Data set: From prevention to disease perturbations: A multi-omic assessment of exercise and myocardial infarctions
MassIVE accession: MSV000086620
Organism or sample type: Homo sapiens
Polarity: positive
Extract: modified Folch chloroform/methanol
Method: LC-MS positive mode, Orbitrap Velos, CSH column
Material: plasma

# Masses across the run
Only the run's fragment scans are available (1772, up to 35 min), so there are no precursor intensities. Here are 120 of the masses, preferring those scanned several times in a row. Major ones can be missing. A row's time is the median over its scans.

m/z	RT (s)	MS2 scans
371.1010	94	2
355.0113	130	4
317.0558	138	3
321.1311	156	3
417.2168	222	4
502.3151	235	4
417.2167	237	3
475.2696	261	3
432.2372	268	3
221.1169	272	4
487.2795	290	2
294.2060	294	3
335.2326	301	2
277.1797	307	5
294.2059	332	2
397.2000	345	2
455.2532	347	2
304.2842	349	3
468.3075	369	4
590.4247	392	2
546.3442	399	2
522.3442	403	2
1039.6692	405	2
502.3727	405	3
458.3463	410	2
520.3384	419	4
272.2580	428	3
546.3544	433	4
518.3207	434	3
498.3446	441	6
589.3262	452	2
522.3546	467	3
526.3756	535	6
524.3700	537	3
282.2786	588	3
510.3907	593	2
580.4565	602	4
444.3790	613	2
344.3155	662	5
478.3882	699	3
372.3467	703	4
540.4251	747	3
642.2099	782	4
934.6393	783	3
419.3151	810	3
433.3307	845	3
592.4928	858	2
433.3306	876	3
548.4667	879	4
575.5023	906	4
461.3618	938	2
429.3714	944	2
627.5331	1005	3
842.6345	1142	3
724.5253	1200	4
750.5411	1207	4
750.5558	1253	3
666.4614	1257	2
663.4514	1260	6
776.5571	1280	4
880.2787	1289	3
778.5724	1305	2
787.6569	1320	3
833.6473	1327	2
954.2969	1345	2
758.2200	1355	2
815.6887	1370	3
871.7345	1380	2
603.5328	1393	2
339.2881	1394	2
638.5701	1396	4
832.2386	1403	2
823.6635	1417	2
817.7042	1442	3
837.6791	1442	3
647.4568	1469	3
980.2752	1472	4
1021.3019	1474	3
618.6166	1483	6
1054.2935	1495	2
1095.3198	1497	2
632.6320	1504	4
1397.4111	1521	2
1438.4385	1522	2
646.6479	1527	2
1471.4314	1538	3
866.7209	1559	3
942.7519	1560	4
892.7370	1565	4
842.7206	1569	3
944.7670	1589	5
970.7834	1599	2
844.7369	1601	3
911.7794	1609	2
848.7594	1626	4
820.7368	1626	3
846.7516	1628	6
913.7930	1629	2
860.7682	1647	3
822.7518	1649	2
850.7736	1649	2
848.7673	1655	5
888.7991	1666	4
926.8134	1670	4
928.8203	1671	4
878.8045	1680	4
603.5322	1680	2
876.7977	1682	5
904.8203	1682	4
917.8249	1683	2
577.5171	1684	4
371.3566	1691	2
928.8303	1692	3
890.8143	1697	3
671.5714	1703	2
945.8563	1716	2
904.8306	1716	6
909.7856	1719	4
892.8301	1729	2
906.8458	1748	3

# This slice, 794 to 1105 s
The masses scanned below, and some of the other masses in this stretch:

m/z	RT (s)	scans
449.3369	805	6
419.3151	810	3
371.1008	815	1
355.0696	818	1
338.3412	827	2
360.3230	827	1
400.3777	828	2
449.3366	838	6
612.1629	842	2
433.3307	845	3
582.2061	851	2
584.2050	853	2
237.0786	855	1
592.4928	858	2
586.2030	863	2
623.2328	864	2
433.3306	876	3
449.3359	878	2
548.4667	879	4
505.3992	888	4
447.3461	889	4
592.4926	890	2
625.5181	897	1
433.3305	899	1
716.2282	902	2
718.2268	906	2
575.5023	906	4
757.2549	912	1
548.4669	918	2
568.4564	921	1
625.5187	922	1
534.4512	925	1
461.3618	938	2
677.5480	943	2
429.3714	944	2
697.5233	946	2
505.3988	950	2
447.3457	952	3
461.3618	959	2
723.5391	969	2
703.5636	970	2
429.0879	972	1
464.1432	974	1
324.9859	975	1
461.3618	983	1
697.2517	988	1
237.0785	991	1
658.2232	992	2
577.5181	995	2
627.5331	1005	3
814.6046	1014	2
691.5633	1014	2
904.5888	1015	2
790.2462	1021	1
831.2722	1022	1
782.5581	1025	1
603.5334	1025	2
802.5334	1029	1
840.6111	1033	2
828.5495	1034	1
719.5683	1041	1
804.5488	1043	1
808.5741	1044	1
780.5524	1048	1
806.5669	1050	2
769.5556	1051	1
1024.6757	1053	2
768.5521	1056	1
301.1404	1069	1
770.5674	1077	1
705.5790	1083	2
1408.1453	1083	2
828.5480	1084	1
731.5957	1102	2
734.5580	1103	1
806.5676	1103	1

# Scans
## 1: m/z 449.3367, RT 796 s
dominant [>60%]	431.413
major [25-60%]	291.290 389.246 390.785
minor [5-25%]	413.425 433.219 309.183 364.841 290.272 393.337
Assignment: Best ion formula, uncertain: C26H45N2O4+. A better scan would help confirm this. Much of the strong signal is not assigned to this ion.

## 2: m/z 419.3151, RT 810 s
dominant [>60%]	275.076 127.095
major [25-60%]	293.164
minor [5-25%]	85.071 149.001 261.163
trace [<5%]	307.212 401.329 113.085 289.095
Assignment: The ion is C26H43O4+. A better scan would help confirm this. Much of the strong signal is not assigned to this ion.

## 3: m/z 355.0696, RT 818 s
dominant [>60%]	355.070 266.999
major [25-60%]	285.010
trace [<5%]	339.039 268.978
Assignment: Reads as siloxane background ion. (p = 0.95)

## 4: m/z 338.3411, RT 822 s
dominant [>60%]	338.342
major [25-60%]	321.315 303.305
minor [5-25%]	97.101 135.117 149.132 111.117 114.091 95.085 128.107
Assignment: Lipid FA 22:1 amide (C22H43NO, [M+H]+), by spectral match. Compound class: fatty acid amide.
Annotated peaks: m/z 338.342 precursor | m/z 321.315 C22H41O+ | m/z 303.305 C22H39+ | m/z 149.132 C11H17+ | m/z 135.117 C10H15+ | m/z 128.107 C7H14NO+ | m/z 114.091 C6H12NO+ | m/z 111.117 C8H15+ | m/z 97.101 C7H13+

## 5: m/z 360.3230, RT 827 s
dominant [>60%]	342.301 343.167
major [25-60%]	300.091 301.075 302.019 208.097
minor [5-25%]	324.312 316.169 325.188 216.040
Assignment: Comes out with scan 4, and the two masses fit one molecule, C22H43NO, as [M+H]+ there and [M+Na]+ here. The ion is then C22H43NNaO+.

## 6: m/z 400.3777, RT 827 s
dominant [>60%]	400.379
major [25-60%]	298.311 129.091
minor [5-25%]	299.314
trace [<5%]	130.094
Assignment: Best ion formula, uncertain: C24H50NO3+. (p = 0.69).
Annotated peaks: m/z 400.379 precursor | m/z 298.311 C19H40NO+ | m/z 129.091 C7H13O2+

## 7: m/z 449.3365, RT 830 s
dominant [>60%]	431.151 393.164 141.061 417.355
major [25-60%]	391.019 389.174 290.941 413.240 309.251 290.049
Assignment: Best ion formula, uncertain: C26H45N2O4+. A better scan would help confirm this. Much of the strong signal is not assigned to this ion.

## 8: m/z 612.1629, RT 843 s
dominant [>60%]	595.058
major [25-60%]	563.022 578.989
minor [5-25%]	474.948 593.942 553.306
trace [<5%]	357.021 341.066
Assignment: Reads as siloxane background ion. A better scan would help confirm this. (p = 0.93)

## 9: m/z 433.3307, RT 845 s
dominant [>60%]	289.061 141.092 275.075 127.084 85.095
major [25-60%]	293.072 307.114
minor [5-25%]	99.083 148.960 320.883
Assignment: Best ion formula, uncertain: C27H45O4+. A better scan would help confirm this. Much of the strong signal is not assigned to this ion.

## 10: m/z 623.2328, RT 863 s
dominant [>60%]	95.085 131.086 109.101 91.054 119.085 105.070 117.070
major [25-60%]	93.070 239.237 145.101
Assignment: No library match. Tentative formulas, best first: C30H39O14+, score 0.73. If right, neutral C30H38O14, [M+H]+. If C30H39O14+: fragments: 239.237 C16H31O+, 145.101 C11H13+, 131.086 C10H11+, 119.085 C9H11+, 117.070 C9H9+, 109.101 C8H13+, 105.070 C8H9+, 95.085 C7H11+, 93.070 C7H9+, 91.054 C7H7+.

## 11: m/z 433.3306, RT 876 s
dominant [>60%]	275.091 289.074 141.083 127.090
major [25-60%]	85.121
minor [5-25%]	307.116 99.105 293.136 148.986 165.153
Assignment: Best ion formula, uncertain: C27H45O4+. A better scan would help confirm this. Much of the strong signal is not assigned to this ion.

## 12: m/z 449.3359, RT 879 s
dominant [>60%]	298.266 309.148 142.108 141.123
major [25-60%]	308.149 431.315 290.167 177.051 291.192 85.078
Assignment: Best ion formula, uncertain: C26H45N2O4+. Much of the strong signal is not assigned to this ion.

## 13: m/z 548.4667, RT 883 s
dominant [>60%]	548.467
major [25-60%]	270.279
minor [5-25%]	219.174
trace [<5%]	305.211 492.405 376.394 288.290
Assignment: Precursor ion composition C34H62NO4+; no structure assigned.
Annotated peaks: m/z 548.467 precursor | m/z 305.211 C19H29O3+ | m/z 270.279 C17H36NO+ | m/z 219.174 C15H23O+

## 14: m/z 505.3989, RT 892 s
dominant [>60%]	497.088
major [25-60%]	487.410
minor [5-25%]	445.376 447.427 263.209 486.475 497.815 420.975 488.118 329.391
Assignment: Best ion formula, uncertain: C30H53N2O4+. A better scan would help confirm this. Much of the strong signal is not assigned to this ion.

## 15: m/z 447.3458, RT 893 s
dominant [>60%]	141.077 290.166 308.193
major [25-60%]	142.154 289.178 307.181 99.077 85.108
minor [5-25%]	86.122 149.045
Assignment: Best ion formula, uncertain: C28H47O4+. Much of the strong signal is not assigned to this ion.

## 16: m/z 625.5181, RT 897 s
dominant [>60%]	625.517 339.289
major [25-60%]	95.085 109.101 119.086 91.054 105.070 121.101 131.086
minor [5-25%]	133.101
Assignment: Best ion formula, uncertain: C41H69O4+.
Annotated peaks: m/z 625.517 precursor | m/z 339.289 C21H39O3+ | m/z 133.101 C10H13+ | m/z 131.086 C10H11+ | m/z 121.101 C9H13+ | m/z 119.086 C9H11+ | m/z 109.101 C8H13+ | m/z 105.070 C8H9+ | m/z 95.085 C7H11+ | m/z 91.054 C7H7+

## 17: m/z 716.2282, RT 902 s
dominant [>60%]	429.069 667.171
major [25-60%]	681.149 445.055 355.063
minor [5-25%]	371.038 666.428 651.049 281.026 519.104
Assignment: Reads as siloxane background ion. A better scan would help confirm this. (p = 0.93)

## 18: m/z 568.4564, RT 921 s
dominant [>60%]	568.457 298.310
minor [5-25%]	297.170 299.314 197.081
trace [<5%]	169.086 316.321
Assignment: Level 4: C33H61NO6 | [M+H]+.
Annotated peaks: m/z 568.457 precursor | m/z 298.310 C19H40NO+ | m/z 297.170 C16H25O5+ | m/z 197.081 C10H13O4+

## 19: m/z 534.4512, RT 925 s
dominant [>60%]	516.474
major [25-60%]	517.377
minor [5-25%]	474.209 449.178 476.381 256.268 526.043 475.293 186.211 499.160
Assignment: Best ion formula, uncertain: C33H60NO4+. A better scan would help confirm this. Much of the strong signal is not assigned to this ion.

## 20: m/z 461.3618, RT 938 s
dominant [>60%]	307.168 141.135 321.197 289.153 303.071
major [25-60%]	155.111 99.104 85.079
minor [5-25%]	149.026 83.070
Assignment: The ion is C29H49O4+. A better scan would help confirm this. Much of the strong signal is not assigned to this ion.

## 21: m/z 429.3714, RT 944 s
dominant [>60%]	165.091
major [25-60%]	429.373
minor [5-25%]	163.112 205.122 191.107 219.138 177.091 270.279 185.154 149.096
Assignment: The ion is C29H49O2+. (p = 0.99). Likely class: Prenol lipids.
Annotated peaks: m/z 429.373 precursor | m/z 219.138 C14H19O2+ | m/z 205.122 C13H17O2+ | m/z 191.107 C12H15O2+ | m/z 185.154 C11H21O2+ | m/z 177.091 C11H13O2+ | m/z 165.091 C10H13O2+ | m/z 163.112 C11H15O+ | m/z 149.096 C10H13O+

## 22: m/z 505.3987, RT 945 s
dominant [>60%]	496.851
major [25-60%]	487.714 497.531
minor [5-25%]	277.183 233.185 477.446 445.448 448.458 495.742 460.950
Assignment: Reads as siloxane background ion. A better scan would help confirm this. (p = 0.93)

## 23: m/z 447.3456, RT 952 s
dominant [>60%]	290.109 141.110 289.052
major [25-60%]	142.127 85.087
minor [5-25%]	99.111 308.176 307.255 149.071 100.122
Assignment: Best ion formula, uncertain: C28H47O4+. A better scan would help confirm this. Much of the strong signal is not assigned to this ion.

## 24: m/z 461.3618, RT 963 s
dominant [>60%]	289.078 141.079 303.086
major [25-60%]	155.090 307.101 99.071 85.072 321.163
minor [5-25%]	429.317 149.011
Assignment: The ion is C29H49O4+. A better scan would help confirm this. Much of the strong signal is not assigned to this ion.

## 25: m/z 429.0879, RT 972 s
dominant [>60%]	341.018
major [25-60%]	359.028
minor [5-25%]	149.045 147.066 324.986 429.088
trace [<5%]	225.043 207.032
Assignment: Reads as siloxane background ion. (p = 0.95)

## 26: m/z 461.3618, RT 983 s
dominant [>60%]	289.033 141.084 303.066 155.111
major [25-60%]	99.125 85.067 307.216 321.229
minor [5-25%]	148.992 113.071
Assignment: The ion is C29H49O4+. A better scan would help confirm this. Much of the strong signal is not assigned to this ion.

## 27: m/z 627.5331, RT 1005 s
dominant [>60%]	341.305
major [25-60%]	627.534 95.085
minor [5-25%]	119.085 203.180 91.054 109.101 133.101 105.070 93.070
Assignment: Best ion formula, uncertain: C41H71O4+.
Annotated peaks: m/z 627.534 precursor | m/z 341.305 C21H41O3+ | m/z 203.180 C15H23+ | m/z 133.101 C10H13+ | m/z 119.085 C9H11+ | m/z 109.101 C8H13+ | m/z 105.070 C8H9+ | m/z 95.085 C7H11+ | m/z 93.070 C7H9+ | m/z 91.054 C7H7+

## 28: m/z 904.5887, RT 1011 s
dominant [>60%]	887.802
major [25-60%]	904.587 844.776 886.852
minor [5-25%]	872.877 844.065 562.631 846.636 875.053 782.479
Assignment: Best ion formula, uncertain: C47H87NO13P+. Much of the strong signal is not assigned to this ion.

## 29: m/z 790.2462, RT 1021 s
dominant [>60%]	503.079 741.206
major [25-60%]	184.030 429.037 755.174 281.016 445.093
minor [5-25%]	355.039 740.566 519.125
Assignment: Reads as siloxane background ion. A better scan would help confirm this. (p = 0.93)

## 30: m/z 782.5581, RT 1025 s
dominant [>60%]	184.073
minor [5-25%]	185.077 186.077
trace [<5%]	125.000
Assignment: A weak lead: PC 36:5, C44H78NO8P, [M+H]+. What was isolated is the M+2 isotope of that ion. (p = 0.58)

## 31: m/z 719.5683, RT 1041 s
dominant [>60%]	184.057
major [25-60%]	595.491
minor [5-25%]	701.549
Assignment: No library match. Tentative formulas, best first: C39H80N2O7P+, score 0.46.

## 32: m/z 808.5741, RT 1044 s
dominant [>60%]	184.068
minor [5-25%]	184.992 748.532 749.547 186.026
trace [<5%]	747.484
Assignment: Best ion formula, uncertain: C46H81NO8P+. What was isolated is the M+2 isotope of that ion.

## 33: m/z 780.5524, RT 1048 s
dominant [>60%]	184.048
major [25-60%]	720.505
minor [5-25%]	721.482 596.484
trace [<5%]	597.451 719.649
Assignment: Best ion formula, uncertain: C44H79NO8P+. Much of the strong signal is not assigned to this ion.

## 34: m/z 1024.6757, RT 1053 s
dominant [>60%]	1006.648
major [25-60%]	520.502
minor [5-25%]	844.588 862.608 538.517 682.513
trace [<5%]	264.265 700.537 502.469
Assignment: The ion is C52H98NO18+.

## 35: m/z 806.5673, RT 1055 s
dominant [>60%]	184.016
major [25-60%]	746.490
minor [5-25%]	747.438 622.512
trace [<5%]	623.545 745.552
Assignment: Likely formula C46H80NO8P ([M+H]+, ion C46H81NO8P+). A better scan would help confirm this. (p = 0.75).
Annotated peaks: m/z 746.490 C43H71O8P+• | m/z 184.016 C7H7NO3P+

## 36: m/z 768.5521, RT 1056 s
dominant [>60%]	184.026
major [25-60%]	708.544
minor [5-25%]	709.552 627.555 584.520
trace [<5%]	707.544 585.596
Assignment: Best ion formula, uncertain: C43H79NO8P+. A better scan would help confirm this. Much of the strong signal is not assigned to this ion.

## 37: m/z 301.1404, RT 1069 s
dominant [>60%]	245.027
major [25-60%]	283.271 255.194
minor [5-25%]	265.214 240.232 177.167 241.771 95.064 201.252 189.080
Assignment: Best ion formula, uncertain: C16H22NaO4+. A better scan would help confirm this.

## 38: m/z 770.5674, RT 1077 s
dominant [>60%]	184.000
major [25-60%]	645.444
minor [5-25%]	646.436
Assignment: Best ion formula, uncertain: C43H81NO8P+. (p = 0.85). Likely class: Glycerophospholipids.
Annotated peaks: m/z 184.000 C3H7NO6P+

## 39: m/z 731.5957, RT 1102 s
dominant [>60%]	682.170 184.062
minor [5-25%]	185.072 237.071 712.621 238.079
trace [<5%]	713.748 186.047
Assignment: Best ion formula, uncertain: C41H82N2O6P+. What was isolated is the M+2 isotope of that ion.

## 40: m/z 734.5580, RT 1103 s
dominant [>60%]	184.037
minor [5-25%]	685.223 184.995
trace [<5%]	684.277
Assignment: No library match. Tentative formulas, best first: C40H82NO6P2+, score 0.14.

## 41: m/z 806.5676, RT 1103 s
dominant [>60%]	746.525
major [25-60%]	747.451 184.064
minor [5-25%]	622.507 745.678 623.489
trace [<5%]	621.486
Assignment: Best ion formula, uncertain: C46H81NO8P+. A better scan would help confirm this. (p = 0.75).
Annotated peaks: m/z 746.525 C44H75O7P+• | m/z 622.507 C38H71O4P+•

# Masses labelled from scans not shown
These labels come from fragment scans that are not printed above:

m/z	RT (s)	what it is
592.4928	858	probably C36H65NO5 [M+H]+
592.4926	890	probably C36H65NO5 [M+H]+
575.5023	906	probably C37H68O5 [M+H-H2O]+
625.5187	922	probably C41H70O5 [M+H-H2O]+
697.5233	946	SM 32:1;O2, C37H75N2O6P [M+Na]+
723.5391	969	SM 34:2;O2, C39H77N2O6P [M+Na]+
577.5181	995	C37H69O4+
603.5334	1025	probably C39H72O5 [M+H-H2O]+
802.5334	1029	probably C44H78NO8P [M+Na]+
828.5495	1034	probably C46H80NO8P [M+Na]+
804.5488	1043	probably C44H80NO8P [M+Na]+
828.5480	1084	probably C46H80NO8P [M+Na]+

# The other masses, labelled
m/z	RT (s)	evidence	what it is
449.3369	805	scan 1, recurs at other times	tentatively C26H45N2O4+ (the spectrum may be mixed) (perhaps background, or a peak's tail)
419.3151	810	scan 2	probably C26H43O4+ (the spectrum may be mixed)
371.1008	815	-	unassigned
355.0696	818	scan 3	probably a siloxane background ion
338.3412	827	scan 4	putatively FA 22:1 amide, C22H43NO [M+H]+, usually a lab contaminant
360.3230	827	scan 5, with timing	probably [M+Na]+ of the molecule that gives 338.3412 (putatively FA 22:1 amide), usually a lab contaminant
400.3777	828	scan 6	tentatively C24H50NO3+
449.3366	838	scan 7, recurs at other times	tentatively C26H45N2O4+ (the spectrum may be mixed) (perhaps background, or a peak's tail)
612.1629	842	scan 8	probably a siloxane background ion
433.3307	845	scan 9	tentatively C27H45O4+ (the spectrum may be mixed)
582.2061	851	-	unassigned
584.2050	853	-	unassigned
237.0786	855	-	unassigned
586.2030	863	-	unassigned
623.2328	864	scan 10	unassigned
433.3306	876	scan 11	tentatively C27H45O4+ (the spectrum may be mixed)
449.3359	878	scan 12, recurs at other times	tentatively C26H45N2O4+ (the spectrum may be mixed) (perhaps background, or a peak's tail)
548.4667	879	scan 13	C34H62NO4+
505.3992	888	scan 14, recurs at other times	tentatively C30H53N2O4+ (the spectrum may be mixed) (perhaps background, or a peak's tail)
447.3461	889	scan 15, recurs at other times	tentatively C28H47O4+ (the spectrum may be mixed) (perhaps background, or a peak's tail)
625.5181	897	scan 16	tentatively C41H69O4+
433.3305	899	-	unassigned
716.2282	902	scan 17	probably a siloxane background ion
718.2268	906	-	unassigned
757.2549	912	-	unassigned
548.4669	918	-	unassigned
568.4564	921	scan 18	probably C33H61NO6 [M+H]+
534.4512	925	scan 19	tentatively C33H60NO4+ (the spectrum may be mixed)
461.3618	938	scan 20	probably C29H49O4+ (the spectrum may be mixed)
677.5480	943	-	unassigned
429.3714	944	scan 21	C29H49O2+
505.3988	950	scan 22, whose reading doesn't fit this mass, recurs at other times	unassigned (perhaps background, or a peak's tail)
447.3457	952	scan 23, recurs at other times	tentatively C28H47O4+ (the spectrum may be mixed) (perhaps background, or a peak's tail)
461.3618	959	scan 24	probably C29H49O4+ (the spectrum may be mixed)
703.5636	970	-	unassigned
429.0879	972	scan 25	probably a siloxane background ion
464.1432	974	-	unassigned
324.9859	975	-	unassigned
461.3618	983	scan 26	probably C29H49O4+ (the spectrum may be mixed)
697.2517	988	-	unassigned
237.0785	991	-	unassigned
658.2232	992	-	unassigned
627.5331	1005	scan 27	tentatively C41H71O4+
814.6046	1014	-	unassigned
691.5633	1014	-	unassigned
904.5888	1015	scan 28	tentatively C47H87NO13P+ (the spectrum may be mixed)
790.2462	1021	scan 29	probably a siloxane background ion
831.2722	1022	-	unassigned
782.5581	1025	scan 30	perhaps an isotope peak of C44H79NO8P+
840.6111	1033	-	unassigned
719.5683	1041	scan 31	unassigned
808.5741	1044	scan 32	perhaps an isotope peak of C46H81NO8P+
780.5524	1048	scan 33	tentatively C44H79NO8P+ (the spectrum may be mixed)
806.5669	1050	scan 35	probably C46H80NO8P [M+H]+
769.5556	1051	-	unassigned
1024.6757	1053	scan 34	probably C52H98NO18+
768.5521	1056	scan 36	tentatively C43H79NO8P+ (the spectrum may be mixed)
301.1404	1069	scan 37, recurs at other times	tentatively C16H22NaO4+ (perhaps background, or a peak's tail)
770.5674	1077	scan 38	tentatively C43H81NO8P+
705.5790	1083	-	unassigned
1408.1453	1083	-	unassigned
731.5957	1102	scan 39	perhaps an isotope peak of C41H82N2O6P+
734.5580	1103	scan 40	unassigned
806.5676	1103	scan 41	tentatively C46H81NO8P+

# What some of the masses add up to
- At 827 s, 2 masses probably come from one molecule, putatively FA 22:1 amide (C22H43NO), usually a lab contaminant: 338.3412 [M+H]+ and 360.3230 [M+Na]+.